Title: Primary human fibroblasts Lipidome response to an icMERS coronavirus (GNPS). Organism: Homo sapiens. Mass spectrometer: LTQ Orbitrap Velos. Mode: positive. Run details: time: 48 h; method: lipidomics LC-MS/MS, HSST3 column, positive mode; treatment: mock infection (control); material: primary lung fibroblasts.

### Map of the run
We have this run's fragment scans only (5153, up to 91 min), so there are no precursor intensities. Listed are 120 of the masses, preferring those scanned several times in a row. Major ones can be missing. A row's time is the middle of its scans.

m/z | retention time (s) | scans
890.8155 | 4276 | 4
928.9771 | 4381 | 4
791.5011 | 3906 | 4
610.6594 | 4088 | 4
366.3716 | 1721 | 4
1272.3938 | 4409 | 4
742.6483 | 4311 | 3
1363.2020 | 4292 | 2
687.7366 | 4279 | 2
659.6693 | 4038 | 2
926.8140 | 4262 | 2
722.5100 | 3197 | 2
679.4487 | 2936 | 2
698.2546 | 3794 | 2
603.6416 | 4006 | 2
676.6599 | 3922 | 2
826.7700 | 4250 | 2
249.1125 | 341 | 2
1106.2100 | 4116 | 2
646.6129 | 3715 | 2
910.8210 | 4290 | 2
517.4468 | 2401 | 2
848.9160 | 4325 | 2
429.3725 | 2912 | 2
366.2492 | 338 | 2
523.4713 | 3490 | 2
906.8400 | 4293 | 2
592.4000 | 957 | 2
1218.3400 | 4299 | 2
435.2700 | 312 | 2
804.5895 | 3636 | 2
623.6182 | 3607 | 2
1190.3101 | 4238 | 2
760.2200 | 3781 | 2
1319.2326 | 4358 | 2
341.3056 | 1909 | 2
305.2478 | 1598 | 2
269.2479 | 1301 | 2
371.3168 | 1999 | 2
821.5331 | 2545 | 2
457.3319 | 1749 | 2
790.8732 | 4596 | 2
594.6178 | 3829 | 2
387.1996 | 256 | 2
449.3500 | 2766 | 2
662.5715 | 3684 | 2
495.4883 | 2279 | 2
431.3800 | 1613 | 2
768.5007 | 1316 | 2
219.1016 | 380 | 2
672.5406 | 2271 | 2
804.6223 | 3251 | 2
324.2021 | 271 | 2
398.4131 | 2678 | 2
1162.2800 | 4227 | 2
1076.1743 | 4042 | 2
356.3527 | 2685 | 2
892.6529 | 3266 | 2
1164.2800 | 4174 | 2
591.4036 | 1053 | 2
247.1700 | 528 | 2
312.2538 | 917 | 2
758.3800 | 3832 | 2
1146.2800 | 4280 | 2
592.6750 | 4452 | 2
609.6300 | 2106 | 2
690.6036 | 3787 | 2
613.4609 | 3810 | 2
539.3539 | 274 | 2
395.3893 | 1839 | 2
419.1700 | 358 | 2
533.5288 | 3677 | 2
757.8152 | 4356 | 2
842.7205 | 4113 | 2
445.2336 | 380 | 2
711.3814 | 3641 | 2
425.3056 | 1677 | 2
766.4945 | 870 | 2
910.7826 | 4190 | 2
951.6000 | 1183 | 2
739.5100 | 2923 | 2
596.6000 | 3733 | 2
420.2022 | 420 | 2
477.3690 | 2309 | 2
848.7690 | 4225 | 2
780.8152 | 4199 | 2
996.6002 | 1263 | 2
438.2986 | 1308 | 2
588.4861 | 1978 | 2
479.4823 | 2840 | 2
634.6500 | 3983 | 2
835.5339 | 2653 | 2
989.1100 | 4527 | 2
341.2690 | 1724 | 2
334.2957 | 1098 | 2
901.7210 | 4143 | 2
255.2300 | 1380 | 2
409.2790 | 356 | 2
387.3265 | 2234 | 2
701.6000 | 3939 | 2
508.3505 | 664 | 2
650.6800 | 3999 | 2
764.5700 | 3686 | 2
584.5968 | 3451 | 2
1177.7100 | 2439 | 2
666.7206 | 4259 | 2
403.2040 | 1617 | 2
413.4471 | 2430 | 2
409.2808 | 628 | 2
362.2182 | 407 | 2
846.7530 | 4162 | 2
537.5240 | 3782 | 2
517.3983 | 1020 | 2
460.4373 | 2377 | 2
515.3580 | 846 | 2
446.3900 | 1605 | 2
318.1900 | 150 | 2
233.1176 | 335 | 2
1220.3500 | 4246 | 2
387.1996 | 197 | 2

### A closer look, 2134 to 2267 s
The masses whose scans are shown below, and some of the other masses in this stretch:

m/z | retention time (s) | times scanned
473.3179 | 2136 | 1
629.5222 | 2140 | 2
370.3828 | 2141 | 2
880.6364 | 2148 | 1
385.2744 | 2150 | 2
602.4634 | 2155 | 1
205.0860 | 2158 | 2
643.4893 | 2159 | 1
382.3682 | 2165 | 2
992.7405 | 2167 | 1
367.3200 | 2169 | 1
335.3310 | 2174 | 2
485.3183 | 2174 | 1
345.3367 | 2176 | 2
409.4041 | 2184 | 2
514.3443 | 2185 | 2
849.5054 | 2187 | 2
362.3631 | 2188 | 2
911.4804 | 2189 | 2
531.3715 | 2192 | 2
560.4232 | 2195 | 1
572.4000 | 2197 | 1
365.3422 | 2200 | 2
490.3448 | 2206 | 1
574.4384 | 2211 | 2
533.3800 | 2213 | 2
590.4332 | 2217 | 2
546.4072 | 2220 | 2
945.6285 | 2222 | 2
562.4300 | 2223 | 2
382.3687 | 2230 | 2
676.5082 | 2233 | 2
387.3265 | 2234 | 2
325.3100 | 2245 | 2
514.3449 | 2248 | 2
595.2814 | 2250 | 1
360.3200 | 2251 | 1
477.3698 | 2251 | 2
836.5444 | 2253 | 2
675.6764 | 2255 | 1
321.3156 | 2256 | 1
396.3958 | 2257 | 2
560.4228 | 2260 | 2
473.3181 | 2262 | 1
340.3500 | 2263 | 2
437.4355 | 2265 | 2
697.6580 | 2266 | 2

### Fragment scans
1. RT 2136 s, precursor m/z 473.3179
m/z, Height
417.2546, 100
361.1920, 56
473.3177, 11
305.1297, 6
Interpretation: C29H46O3P+; most likely C29H45O3P as [M+H]+. No structure assigned. (p = 0.70).
Peak assignments:
- 473.3177 C29H46O3P+ precursor
- 417.2546 C25H38O3P+ (loss of C4H8)
- 361.1920 C21H30O3P+
- 305.1297 C17H22O3P+

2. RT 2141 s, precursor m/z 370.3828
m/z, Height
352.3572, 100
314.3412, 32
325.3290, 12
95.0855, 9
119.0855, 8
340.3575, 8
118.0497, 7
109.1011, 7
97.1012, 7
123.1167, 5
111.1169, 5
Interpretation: Low-mass fragments fit 119.0855 C9H11+, 118.0497 C4H8NO3+, 109.1011 C8H13+, 97.1012 C7H13+, 95.0855 C7H11+.

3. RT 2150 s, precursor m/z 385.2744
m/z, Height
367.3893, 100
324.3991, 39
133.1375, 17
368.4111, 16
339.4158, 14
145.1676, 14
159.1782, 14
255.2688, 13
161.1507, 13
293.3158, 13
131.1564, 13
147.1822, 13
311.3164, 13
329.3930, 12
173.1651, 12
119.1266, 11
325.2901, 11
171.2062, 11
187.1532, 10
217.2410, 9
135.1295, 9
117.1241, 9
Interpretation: Ion formula C25H37O3+; adduct and structure open. A better scan would help confirm this.

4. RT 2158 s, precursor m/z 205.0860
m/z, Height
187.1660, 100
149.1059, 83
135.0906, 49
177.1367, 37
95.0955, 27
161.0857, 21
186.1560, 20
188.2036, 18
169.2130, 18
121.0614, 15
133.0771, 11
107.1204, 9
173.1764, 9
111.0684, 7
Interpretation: Ion formula C12H13O3+; adduct and structure open. A better scan would help confirm this. Some main peaks are unassigned, so the spectrum may be mixed.

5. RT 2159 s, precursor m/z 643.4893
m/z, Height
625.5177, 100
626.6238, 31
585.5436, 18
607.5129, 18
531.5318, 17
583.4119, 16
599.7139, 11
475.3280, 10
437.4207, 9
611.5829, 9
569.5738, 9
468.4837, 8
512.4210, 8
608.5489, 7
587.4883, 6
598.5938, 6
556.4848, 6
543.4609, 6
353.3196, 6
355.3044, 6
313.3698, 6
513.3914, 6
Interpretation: Ion formula probably C35H67N2O8+. Another ion of the same compound would help confirm this. Some main peaks are unassigned, so the spectrum may be mixed.

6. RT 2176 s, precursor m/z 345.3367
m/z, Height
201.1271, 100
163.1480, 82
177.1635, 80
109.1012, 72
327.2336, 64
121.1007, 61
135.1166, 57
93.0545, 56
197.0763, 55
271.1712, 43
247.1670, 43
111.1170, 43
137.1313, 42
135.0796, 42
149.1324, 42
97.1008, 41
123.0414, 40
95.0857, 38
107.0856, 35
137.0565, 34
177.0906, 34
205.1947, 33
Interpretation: Low-mass fragments fit 135.1166 C10H15+, 121.1007 C9H13+, 111.1170 C8H15+, 109.1012 C8H13+, 107.0856 C8H11+, 97.1008 C7H13+, 95.0857 C7H11+, 93.0545 C3H9O3+.

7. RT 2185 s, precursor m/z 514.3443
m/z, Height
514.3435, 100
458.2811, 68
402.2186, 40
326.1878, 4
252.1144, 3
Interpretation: Candidate ion formulas, none certain: C31H49NO3P+ 0.14. Losses from the precursor: C4H8 to 458.2811.

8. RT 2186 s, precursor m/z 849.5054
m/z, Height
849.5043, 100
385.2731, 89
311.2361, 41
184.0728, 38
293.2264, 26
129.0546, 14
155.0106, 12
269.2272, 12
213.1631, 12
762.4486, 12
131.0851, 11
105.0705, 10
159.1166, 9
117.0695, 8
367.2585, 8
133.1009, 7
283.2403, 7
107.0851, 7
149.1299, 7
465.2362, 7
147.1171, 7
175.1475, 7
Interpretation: Low-mass fragments fit 159.1166 C12H15+, 147.1171 C11H15+, 133.1009 C10H13+, 131.0851 C10H11+, 117.0695 C9H9+, 107.0851 C8H11+, 105.0705 C8H9+.

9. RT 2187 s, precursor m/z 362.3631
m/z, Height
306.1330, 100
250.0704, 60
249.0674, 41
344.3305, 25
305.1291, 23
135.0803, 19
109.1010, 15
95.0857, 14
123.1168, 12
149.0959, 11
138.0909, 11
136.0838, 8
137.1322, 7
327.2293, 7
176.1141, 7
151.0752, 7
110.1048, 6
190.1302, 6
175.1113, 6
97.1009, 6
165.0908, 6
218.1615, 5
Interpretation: Low-mass fragments fit 137.1322 C10H17+, 123.1168 C9H15+, 109.1010 C8H13+, 97.1009 C7H13+, 95.0857 C7H11+.

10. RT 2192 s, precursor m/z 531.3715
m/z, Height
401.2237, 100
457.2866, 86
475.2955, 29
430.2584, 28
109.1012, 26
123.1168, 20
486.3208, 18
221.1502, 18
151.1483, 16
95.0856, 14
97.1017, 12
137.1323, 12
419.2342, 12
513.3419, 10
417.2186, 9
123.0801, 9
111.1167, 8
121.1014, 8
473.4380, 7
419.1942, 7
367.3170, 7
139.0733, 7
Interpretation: Low-mass fragments fit 151.1483 C11H19+, 137.1323 C10H17+, 123.1168 C9H15+, 121.1014 C9H13+, 111.1167 C8H15+, 109.1012 C8H13+, 97.1017 C7H13+, 95.0856 C7H11+.

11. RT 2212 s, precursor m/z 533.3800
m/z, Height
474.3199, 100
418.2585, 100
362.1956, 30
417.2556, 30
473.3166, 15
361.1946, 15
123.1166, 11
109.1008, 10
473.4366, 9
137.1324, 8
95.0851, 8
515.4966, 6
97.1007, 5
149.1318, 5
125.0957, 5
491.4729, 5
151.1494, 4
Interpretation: Candidate ion formulas, none certain: C27H53N2O8+ 0.11. Low-mass fragments fit 137.1324 C10H17+, 123.1166 C9H15+, 109.1008 C8H13+, 97.1007 C7H13+, 95.0851 C7H11+.

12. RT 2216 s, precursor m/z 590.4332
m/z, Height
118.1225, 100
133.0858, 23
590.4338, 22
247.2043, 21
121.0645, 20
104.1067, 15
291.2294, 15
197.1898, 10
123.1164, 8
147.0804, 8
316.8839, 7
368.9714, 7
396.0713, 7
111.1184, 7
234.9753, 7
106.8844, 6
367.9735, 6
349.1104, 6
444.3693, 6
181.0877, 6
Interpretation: Candidate ion formulas, none certain: C35H61NO4P+ 0.12. Low-mass fragments fit 123.1164 C9H15+, 118.1225 C6H16NO+, 104.1067 C5H14NO+.

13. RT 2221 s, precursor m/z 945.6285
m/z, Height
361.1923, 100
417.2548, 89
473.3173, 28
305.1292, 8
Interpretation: Ion formula probably C58H91O6P2+. (p = 0.65). Likely class: Benzene and substituted derivatives.
Possible structures for C29H45O3P [2M+H]+ (probability):
- bis(2,4-ditert-butylphenyl) methyl phosphite, COP(Oc1ccc(C(C)(C)C)cc1C(C)(C)C)Oc1ccc(C(C)(C)C)cc1C(C)(C)C 29%
- CC(C)(C)c1ccc(OP(C)(=O)Oc2ccc(C(C)(C)C)cc2C(C)(C)C)c(C(C)(C)C)c1 11%
- not listed 60%

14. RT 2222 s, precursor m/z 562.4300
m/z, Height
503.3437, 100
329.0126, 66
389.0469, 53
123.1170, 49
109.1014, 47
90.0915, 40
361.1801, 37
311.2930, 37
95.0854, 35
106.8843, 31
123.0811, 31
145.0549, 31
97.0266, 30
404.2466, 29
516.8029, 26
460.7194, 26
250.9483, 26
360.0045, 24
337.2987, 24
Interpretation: Low-mass fragments fit 123.1170 C9H15+, 123.0811 C8H11O+, 109.1014 C8H13+, 95.0854 C7H11+, 90.0915 C4H12NO+.

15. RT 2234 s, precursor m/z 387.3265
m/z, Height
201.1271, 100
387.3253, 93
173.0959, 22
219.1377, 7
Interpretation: Ion formula probably C26H43O2+. (p = 0.64).
Peak assignments:
- 387.3253 C26H43O2+ precursor
- 219.1377 C14H19O2+
- 201.1271 C14H17O+
- 173.0959 C12H13O+

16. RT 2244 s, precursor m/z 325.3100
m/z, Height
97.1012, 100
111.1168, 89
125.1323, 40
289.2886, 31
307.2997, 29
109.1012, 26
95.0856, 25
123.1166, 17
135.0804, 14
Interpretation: C21H41O2+; most likely C21H40O2 as [M+H]+. No structure assigned. (p = 0.78).
Peak assignments:
- 307.2997 C21H39O+ (loss of H2O)
- 289.2886 C21H37+ (loss of 2 H2O)
- 125.1323 C9H17+
- 123.1166 C9H15+
- 111.1168 C8H15+
- 109.1012 C8H13+
- 97.1012 C7H13+
- 95.0856 C7H11+

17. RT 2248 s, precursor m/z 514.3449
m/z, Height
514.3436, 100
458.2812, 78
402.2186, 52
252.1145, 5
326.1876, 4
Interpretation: Candidate ion formulas, none certain: C31H49NO3P+ 0.10. Losses from the precursor: C4H8 to 458.2812.

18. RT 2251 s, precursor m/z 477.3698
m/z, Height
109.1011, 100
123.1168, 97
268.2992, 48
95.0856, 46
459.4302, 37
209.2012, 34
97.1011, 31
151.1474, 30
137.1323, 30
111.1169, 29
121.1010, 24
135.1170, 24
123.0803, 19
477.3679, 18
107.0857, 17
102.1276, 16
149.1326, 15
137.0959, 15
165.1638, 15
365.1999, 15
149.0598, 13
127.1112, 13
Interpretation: Candidate ion formulas, none certain: C28H49N2O4+ 0.13. Low-mass fragments fit 165.1638 C12H21+, 149.1326 C11H17+, 137.1323 C10H17+, 135.1170 C10H15+, 123.1168 C9H15+, 121.1010 C9H13+, 111.1169 C8H15+, 109.1011 C8H13+, 107.0857 C8H11+, 102.1276 C6H16N+, 97.1011 C7H13+, 95.0856 C7H11+.

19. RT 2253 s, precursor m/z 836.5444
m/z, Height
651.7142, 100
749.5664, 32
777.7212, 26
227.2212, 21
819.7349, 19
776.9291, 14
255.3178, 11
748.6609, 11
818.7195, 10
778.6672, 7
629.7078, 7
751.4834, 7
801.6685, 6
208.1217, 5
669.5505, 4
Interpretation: Ion formula C46H79NO10P+; adduct and structure open. A better scan would help confirm this. Some main peaks are unassigned, so the spectrum may be mixed.

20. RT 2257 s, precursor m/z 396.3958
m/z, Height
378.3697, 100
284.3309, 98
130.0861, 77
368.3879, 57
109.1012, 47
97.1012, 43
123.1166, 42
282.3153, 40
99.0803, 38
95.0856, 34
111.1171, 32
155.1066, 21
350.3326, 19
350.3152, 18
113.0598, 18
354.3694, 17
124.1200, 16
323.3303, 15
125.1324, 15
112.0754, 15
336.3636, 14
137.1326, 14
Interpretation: Low-mass fragments fit 137.1326 C10H17+, 125.1324 C9H17+, 123.1166 C9H15+, 111.1171 C8H15+, 109.1012 C8H13+, 97.1012 C7H13+, 95.0856 C7H11+.

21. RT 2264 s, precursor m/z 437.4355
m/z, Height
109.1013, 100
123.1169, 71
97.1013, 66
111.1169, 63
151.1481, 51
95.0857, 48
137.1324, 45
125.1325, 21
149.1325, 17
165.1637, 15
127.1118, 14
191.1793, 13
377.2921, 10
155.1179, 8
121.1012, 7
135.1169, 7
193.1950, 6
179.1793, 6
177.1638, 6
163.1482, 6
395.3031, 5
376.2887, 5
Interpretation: C29H57O2+; most likely C29H56O2 as [M+H]+. No structure assigned. (p = 0.86).
Peak assignments:
- 193.1950 C14H25+
- 191.1793 C14H23+
- 179.1793 C13H23+
- 177.1638 C13H21+
- 165.1637 C12H21+
- 163.1482 C12H19+
- 151.1481 C11H19+
- 149.1325 C11H17+
- 137.1324 C10H17+
- 135.1169 C10H15+
- 127.1118 C8H15O+
- 125.1325 C9H17+
- 123.1169 C9H15+
- 121.1012 C9H13+
- 111.1169 C8H15+
- 109.1013 C8H13+
- 97.1013 C7H13+
- 95.0857 C7H11+

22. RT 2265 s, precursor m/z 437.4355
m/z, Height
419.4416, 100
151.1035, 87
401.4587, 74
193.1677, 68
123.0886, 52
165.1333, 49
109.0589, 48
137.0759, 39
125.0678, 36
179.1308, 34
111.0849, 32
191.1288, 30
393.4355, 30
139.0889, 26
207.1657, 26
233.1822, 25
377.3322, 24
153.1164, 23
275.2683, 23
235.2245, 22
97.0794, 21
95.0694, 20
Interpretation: Ion formula C29H57O2+; adduct and structure open. A better scan would help confirm this. Some main peaks are unassigned, so the spectrum may be mixed.

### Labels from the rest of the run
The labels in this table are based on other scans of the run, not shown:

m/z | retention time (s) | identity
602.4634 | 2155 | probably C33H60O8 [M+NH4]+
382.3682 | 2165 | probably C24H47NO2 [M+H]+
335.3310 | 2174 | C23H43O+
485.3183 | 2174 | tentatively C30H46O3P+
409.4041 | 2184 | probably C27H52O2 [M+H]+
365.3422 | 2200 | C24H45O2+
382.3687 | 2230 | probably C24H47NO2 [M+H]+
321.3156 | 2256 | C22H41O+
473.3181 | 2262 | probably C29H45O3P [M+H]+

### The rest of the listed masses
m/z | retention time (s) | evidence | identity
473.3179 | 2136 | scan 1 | probably C29H45O3P [M+H]+
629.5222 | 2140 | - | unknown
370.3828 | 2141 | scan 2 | unknown
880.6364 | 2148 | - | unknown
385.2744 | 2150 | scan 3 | probably C25H37O3+
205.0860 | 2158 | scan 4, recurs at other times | probably C12H13O3+ (the spectrum may be mixed) (perhaps background, or a peak's tail)
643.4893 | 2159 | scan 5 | tentatively C35H67N2O8+ (the spectrum may be mixed)
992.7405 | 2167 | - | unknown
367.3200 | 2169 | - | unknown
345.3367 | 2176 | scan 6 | unknown
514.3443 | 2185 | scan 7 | unknown
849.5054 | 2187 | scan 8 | unknown
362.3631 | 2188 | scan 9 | unknown
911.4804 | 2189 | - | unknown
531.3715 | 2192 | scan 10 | unknown
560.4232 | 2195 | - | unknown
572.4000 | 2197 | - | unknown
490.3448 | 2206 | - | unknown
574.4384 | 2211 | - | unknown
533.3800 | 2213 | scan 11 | unknown
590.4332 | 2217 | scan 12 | unknown
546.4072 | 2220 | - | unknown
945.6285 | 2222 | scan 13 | tentatively C58H91O6P2+
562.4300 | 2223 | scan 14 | unknown
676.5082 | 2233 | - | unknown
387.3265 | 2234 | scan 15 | tentatively C26H43O2+
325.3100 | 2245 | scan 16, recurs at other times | probably C21H40O2 [M+H]+ (perhaps background, or a peak's tail)
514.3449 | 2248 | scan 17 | unknown
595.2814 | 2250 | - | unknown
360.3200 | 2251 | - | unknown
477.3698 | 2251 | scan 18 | unknown
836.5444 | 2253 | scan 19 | probably C46H79NO10P+ (the spectrum may be mixed)
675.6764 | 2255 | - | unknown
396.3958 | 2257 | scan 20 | unknown
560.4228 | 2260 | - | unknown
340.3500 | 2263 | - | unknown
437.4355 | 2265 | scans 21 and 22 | probably C29H56O2 [M+H]+
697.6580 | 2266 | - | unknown